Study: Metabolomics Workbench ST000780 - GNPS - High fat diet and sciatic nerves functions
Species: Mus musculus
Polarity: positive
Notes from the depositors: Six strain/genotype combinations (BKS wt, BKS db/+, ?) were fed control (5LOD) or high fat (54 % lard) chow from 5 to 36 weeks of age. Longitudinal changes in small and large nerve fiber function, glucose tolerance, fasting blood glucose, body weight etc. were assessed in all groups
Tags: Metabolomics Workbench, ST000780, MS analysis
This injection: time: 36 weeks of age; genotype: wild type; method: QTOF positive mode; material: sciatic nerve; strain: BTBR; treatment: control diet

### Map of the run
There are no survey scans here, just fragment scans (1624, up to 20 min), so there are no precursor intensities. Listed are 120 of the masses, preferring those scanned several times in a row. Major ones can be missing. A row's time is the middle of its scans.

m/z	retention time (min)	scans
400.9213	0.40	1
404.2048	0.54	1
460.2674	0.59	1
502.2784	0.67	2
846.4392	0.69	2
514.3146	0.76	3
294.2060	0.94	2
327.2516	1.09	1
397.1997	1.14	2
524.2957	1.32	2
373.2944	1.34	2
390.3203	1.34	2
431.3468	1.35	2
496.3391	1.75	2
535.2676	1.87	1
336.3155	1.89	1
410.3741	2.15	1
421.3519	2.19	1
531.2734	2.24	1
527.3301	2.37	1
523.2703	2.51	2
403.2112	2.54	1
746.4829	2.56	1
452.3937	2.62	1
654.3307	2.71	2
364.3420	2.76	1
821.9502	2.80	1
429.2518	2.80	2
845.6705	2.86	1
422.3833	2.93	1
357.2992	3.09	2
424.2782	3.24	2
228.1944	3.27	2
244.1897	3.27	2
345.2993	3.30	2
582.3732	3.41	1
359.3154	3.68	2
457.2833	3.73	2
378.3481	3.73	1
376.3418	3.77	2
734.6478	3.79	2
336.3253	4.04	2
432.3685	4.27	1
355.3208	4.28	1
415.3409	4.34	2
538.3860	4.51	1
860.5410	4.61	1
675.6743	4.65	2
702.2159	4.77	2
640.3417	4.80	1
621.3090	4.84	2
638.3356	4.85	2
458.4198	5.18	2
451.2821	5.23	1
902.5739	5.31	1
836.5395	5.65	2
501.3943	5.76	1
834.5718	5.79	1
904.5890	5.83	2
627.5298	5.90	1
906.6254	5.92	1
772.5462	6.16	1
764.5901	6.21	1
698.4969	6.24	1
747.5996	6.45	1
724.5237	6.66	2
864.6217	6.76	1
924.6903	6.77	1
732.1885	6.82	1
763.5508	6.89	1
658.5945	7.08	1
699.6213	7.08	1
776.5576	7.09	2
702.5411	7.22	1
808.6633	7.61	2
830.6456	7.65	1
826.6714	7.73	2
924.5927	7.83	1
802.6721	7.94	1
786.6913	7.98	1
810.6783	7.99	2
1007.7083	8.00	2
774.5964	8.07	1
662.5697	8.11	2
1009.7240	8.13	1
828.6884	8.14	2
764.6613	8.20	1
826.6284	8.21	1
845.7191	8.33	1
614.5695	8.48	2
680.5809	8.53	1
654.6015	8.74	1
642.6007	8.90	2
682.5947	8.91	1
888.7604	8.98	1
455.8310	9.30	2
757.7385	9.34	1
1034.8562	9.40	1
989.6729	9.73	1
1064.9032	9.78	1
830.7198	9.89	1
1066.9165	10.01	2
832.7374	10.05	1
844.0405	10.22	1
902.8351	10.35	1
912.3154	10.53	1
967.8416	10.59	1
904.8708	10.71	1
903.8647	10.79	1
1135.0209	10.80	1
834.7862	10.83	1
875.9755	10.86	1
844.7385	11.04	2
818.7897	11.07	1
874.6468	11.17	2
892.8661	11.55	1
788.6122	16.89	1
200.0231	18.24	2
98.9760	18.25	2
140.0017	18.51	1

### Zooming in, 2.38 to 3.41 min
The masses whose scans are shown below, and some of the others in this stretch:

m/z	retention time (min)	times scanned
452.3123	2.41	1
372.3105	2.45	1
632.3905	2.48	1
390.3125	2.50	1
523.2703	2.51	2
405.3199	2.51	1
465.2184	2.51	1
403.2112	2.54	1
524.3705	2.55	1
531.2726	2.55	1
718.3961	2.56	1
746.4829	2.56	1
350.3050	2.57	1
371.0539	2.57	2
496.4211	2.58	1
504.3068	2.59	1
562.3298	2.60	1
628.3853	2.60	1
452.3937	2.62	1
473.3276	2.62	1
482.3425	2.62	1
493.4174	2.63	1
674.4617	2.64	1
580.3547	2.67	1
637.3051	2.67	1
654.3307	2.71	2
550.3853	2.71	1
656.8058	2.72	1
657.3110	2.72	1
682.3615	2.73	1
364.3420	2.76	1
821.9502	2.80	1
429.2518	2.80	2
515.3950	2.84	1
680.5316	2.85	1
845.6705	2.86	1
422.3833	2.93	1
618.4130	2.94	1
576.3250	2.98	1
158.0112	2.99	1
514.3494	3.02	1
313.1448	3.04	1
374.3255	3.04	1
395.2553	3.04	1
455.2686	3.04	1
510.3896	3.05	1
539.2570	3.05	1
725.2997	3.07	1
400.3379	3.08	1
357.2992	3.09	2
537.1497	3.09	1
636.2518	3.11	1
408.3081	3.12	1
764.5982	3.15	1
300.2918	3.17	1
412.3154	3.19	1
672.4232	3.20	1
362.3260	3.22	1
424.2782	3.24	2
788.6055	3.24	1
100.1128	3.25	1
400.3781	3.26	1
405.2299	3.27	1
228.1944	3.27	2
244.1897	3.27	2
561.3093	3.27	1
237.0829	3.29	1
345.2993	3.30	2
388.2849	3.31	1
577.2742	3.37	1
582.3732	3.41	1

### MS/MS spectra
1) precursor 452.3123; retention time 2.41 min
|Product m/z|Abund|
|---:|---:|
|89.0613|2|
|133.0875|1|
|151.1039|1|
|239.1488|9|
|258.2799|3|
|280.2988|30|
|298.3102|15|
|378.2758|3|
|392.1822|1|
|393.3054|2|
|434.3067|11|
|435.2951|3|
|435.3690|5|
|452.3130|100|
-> Lipid LPE O-17:1 (C22H46NO6P, [M+H]+); chains and positions are not fixed. (p = 0.92).
Fragment ions:
- 258.2799 C16H36NO+
- 280.2988 C19H38N+
- 298.3102 C19H40NO+
- 378.2758 C19H41NO4P+ (loss of C3H6O2)
- 452.3130 precursor

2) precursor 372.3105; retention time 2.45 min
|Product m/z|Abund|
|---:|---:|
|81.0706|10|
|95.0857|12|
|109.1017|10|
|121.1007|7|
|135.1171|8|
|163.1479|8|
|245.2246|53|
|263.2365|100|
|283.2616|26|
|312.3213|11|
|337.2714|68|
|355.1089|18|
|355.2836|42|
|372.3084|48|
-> Lipid MG 18:2 (C21H38O4, [M+NH4]+); chains and positions are not fixed. (p = 0.95).
Fragment ions:
- 81.0706 C6H9+
- 95.0857 C7H11+
- 109.1017 C8H13+
- 121.1007 C9H13+
- 135.1171 C10H15+
- 163.1479 C12H19+
- 263.2365 C18H31O+
- 283.2616 C18H35O2+ (loss of C3H7NO2)
- 355.2836 C21H39O4+ (loss of NH3)
- 372.3084 precursor

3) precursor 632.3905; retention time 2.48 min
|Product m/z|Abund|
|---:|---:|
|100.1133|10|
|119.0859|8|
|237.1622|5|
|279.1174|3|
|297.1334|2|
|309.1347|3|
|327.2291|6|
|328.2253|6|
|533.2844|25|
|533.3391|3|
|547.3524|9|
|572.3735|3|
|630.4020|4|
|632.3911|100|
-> Mass differences fit C2H4O2 to 572.3735. Fragments with one fitting formula: 119.0859 C9H11+.

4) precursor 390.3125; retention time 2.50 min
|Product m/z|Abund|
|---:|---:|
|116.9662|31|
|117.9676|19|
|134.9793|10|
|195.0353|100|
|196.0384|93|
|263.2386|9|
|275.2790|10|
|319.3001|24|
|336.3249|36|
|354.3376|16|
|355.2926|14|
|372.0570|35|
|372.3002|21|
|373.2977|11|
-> Mass differences fit HCl to 354.3376.

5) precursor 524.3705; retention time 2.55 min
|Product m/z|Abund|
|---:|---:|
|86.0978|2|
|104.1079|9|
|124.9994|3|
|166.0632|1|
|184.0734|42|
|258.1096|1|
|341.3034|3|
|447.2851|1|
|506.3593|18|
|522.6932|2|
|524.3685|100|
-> LPC 18:0, C26H54NO7P, [M+H]+; lysophosphatidylcholine by its class-specific fragments.
Fragment ions:
- 104.1079 C5H14NO+
- 124.9994 C2H6O4P+
- 184.0734 C5H15NO4P+
- 341.3034 C21H41O3+
- 506.3593 C26H53NO6P+ (loss of H2O)
- 524.3685 precursor

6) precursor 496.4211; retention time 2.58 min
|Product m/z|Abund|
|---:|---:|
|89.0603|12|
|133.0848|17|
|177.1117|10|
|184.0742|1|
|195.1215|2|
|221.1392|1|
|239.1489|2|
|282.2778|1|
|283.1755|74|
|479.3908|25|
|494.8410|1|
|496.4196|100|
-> Ion C26H58NO7+, likely [M+NH4]+ of C26H54O7; structure open. (p = 0.99). Likely class: Organooxygen compounds.
Fragment ions:
- 283.1755 C12H27O7+
- 496.4196 precursor

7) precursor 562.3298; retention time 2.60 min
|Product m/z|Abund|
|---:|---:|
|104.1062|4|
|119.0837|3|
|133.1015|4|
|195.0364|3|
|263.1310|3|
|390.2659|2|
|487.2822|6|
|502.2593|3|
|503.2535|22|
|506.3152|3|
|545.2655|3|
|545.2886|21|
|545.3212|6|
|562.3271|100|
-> Appears at about the same time as scan 5, and together they fit one molecule, C26H54NO7P, as [M+H]+ there and [M+K]+ here. From this scan alone: Fragments with one fitting formula: 133.1015 C10H13+, 104.1062 C5H14NO+. Often a marker: 104.1062 (choline); isomers are possible.

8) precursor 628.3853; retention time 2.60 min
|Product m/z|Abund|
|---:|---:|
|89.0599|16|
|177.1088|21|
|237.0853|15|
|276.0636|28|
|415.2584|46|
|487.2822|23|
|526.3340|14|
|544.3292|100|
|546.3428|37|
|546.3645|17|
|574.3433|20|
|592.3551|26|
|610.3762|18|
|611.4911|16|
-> Mass differences fit H2O to 610.3762. Fragments with one fitting formula: 89.0599 C4H9O2+. Often a marker: 89.0599 (polyethylene glycol unit); isomers are possible.

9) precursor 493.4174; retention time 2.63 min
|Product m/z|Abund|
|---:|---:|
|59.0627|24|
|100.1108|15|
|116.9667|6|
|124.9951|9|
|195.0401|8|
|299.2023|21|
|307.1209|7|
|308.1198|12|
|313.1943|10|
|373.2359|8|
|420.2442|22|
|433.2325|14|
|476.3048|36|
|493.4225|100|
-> Ion formula probably C26H57N2O6+. This ion alone may not settle the call.

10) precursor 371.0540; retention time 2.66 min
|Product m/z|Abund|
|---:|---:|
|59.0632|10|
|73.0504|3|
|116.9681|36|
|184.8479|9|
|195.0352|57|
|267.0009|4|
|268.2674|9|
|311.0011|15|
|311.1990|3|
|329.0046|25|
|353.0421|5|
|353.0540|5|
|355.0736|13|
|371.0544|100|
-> Reads as metal adduct ion. This scan alone may not settle the call. (p = 0.72)

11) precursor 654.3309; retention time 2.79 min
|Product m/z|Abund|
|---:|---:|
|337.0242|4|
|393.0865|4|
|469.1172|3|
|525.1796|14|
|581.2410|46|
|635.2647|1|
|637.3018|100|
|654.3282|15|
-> [M+NH4]+ of C33H50O8P2; best candidate, uncertain: CC(C)(C)c1ccc(OP2(=O)OCC3(CO2)COP(=O)(Oc2ccc(C(C)(C)C)cc2C(C)(C)C)OC3)c(C(C)(C)C)c1. (p = 0.63).
Possible structures for C33H50O8P2 [M+NH4]+ (probability):
- CC(C)(C)c1ccc(OP2(=O)OCC3(CO2)COP(=O)(Oc2ccc(C(C)(C)C)cc2C(C)(C)C)OC3)c(C(C)(C)C)c1 0.63
- other 0.37
Fragment ions:
- 393.0865 C15H23O8P2+
- 525.1796 C25H35O8P2+
- 581.2410 C29H43O8P2+ (loss of C4H11N)
- 637.3018 C33H51O8P2+ (loss of NH3)
- 654.3282 precursor

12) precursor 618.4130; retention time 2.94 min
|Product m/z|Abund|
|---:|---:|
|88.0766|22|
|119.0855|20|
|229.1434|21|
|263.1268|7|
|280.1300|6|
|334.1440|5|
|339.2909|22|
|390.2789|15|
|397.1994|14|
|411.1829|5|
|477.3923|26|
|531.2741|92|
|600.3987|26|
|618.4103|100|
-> Fragments with one fitting formula: 119.0855 C9H11+, 88.0766 C4H10NO+.

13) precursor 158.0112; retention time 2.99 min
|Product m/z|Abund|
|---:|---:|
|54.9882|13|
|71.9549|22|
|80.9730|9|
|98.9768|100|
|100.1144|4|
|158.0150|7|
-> Reads as inorganic or metal-containing ion. (p = 0.80)

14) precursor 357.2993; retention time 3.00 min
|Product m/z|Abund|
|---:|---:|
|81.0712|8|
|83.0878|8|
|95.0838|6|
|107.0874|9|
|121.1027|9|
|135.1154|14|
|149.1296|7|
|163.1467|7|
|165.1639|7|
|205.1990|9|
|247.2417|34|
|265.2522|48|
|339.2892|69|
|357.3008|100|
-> The ion is C21H41O4+. (p = 0.98). Likely class: Glycerolipids. This scan alone may not settle the call.
Fragment ions:
- 165.1639 C12H21+
- 247.2417 C18H31+
- 265.2522 C18H33O+ (loss of C3H8O3)
- 339.2892 C21H39O3+ (loss of H2O)
- 357.3008 precursor

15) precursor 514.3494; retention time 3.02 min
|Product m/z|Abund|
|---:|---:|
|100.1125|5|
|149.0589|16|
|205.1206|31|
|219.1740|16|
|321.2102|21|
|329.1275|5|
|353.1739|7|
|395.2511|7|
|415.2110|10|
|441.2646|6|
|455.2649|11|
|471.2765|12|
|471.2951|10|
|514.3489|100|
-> Fragments with one fitting formula: 100.1125 C6H14N+.

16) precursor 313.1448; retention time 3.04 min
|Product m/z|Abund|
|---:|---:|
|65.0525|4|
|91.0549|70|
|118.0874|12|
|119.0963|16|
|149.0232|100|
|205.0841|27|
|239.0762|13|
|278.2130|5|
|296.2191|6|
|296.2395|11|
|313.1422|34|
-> Fragments with one fitting formula: 118.0874 C5H12NO2+, 91.0549 C7H7+. Often a marker: 91.0549 (benzyl or tropylium); isomers are possible.

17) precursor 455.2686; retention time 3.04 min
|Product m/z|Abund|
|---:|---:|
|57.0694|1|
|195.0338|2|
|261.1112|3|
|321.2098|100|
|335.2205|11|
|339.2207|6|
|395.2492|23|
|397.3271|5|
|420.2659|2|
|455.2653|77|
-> Tentative formulas, best first: C21H45O6P2+, score 0.13. Mass differences fit C2H4O2 to 395.2492.

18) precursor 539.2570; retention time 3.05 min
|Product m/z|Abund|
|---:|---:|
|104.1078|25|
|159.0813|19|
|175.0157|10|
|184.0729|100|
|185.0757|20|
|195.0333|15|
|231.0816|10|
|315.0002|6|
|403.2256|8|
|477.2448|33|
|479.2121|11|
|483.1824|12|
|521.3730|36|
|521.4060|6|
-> Fragments with one fitting formula: 104.1078 C5H14NO+. Often a marker: 104.1078 (choline); isomers are possible.

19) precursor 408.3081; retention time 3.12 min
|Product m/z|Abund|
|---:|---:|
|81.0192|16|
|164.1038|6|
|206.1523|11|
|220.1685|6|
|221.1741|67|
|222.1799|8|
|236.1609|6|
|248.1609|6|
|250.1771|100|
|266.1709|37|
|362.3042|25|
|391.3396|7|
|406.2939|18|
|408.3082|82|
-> Ion formula probably C24H42NO4+. This scan alone may not settle the call.

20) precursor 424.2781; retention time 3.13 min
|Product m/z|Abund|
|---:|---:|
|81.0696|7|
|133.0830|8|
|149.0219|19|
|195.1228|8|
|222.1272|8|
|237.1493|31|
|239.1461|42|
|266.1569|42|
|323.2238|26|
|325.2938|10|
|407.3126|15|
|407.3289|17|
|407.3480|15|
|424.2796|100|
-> Fragments with one fitting formula: 81.0696 C6H9+.

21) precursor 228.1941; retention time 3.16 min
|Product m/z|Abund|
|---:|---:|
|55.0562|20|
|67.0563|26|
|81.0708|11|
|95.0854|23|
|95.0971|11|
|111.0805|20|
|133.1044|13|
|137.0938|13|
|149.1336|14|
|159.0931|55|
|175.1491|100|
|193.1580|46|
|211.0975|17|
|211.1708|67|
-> Mass differences fit H2O + NH3 to 193.1580. Fragments with one fitting formula: 95.0854 C7H11+.

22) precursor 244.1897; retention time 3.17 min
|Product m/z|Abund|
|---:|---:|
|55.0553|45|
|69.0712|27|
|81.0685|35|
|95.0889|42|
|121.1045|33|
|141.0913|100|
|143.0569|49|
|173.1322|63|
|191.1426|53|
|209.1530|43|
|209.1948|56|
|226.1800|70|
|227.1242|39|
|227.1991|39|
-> Tentative formulas, best first: C13H26NO3+, score 0.87. Top candidate: [M+H]+ of C13H25NO3. If C13H26NO3+: fragment formulas: 226.1800 C13H24NO2+, 209.1530 C13H21O2+, 191.1426 C13H19O+, 173.1322 C13H17+, 141.0913 C8H13O2+, 55.0553 C4H7+. Mass differences fit H2O to 226.1800, H2O + NH3 to 209.1530.

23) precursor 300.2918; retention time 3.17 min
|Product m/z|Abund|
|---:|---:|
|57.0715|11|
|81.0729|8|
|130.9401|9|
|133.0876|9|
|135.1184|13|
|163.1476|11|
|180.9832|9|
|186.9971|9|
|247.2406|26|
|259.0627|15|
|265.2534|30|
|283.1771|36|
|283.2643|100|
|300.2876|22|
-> Not annotated.

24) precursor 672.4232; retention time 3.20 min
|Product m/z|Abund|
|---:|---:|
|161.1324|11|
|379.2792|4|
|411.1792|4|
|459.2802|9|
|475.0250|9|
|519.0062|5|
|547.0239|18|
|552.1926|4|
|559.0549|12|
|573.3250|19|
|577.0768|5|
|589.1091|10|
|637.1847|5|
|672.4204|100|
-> Fragments with one fitting formula: 161.1324 C12H17+.

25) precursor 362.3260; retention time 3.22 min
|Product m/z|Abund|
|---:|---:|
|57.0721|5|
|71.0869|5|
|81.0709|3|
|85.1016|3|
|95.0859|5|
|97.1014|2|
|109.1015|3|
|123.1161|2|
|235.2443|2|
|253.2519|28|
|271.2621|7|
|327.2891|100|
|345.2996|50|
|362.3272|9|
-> Likely the lipid MG 17:0 (C20H40O4, [M+NH4]+). (p = 0.83).
Fragment ions:
- 95.0859 C7H11+
- 253.2519 C17H33O+
- 271.2621 C17H35O2+ (loss of C3H9NO2)
- 327.2891 C20H39O3+ (loss of H2O + NH3)
- 345.2996 C20H41O4+ (loss of NH3)
- 362.3272 precursor

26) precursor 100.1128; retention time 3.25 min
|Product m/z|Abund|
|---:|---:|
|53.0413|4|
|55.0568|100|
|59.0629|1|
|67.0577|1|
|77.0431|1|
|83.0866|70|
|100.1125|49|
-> Mass differences fit NH3 to 83.0866. Fragments with one fitting formula: 83.0866 C6H11+.

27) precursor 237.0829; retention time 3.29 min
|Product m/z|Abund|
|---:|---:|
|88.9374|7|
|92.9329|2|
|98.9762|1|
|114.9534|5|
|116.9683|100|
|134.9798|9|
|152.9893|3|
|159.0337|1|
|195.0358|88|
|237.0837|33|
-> Reads as inorganic or metal-containing ion. (p = 0.93)

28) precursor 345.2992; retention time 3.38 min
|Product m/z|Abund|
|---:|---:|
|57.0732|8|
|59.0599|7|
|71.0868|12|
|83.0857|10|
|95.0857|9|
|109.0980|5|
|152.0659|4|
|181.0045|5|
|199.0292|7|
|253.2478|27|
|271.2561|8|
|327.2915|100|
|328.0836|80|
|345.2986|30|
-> Elutes with scan 25, and the two masses fit one molecule, C20H40O4, as [M+NH4]+ there and [M+H]+ here. That would make the ion C20H41O4+.

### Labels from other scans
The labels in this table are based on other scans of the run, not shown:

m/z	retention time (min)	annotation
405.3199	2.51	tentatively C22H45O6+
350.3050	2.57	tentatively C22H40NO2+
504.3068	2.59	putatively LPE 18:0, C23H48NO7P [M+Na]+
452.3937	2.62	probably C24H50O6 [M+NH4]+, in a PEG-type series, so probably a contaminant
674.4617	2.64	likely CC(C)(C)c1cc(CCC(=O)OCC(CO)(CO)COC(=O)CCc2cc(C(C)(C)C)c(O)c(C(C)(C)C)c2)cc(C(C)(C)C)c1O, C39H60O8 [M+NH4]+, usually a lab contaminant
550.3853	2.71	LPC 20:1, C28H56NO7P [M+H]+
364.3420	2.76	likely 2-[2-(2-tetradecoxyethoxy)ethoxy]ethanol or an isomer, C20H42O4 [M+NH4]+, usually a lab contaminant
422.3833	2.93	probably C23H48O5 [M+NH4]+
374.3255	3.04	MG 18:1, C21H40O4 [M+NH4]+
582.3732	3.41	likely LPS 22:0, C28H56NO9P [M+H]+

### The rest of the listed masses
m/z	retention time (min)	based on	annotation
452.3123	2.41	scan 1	LPE O-17:1, C22H46NO6P [M+H]+
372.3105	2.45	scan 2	MG 18:2, C21H38O4 [M+NH4]+
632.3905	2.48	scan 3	unlabelled
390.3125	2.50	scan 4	unlabelled
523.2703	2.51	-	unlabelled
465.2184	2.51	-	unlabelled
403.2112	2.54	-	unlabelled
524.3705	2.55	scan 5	LPC 18:0, C26H54NO7P [M+H]+
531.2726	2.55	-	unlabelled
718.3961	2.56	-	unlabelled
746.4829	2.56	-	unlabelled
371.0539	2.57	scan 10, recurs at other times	probably a metal adduct ion (perhaps background, or a peak's tail)
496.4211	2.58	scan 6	probably C26H54O7 [M+NH4]+, in a PEG-type series, so probably a contaminant
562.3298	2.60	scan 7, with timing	probably [M+K]+ of the molecule that gives 524.3705 (LPC 18:0)
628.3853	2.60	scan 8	unlabelled
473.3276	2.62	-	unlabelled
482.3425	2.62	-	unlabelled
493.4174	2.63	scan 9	tentatively C26H57N2O6+
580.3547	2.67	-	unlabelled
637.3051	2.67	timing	probably [M+H]+ of the molecule that gives 654.3307 (C33H50O8P2), usually a lab contaminant
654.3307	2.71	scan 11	tentatively CC(C)(C)c1ccc(OP2(=O)OCC3(CO2)COP(=O)(Oc2ccc(C(C)(C)C)cc2C(C)(C)C)OC3)c(C(C)(C)C)c1, C33H50O8P2 [M+NH4]+, usually a lab contaminant
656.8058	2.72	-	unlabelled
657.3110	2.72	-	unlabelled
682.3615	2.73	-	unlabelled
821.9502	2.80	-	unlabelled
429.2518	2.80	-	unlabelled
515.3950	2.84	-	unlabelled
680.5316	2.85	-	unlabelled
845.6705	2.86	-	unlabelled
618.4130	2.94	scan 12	unlabelled
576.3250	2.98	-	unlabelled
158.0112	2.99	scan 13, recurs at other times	probably an inorganic or metal-containing ion (perhaps background, or a peak's tail)
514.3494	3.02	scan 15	unlabelled
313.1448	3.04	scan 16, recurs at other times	unlabelled (perhaps background, or a peak's tail)
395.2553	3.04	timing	probably [M+K]+ of the molecule that gives 374.3255 (MG 18:1)
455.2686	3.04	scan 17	unlabelled
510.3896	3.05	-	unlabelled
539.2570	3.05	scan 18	unlabelled
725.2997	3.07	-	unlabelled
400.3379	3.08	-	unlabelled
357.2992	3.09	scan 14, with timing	probably [M+H]+ of the molecule that gives 374.3255 (MG 18:1)
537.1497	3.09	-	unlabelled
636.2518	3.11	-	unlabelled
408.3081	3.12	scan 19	tentatively C24H42NO4+
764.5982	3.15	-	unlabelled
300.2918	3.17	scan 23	unlabelled
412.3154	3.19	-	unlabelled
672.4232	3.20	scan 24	unlabelled
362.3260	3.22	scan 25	likely MG 17:0, C20H40O4 [M+NH4]+
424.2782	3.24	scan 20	unlabelled
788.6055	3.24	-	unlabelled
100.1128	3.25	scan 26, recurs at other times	unlabelled (perhaps background, or a peak's tail)
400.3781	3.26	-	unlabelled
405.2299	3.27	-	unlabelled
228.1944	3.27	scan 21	unlabelled
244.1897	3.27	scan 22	unlabelled
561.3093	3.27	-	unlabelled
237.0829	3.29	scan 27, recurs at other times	probably an inorganic or metal-containing ion (perhaps background, or a peak's tail)
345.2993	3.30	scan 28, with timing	probably [M+H]+ of the molecule that gives 362.3260 (likely MG 17:0)
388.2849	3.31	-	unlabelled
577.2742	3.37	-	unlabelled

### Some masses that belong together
- At 2.55 min, 2 masses probably come from one molecule, LPC 18:0 (C26H54NO7P): 524.3705 [M+H]+ and 562.3298 [M+K]+.
- At 2.71 min, 2 masses probably come from one molecule, tentatively CC(C)(C)c1ccc(OP2(=O)OCC3(CO2)COP(=O)(Oc2ccc(C(C)(C)C)cc2C(C)(C)C)OC3)c(C(C)(C)C)c1 (C33H50O8P2), usually a lab contaminant: 654.3307 [M+NH4]+ and 637.3051 [M+H]+.
- At 3.04 min, 3 masses probably come from one molecule, MG 18:1 (C21H40O4): 374.3255 [M+NH4]+, 357.2992 [M+H]+ and 395.2553 [M+K]+.
- At 3.22 min, 2 masses probably come from one molecule, likely MG 17:0 (C20H40O4): 362.3260 [M+NH4]+ and 345.2993 [M+H]+.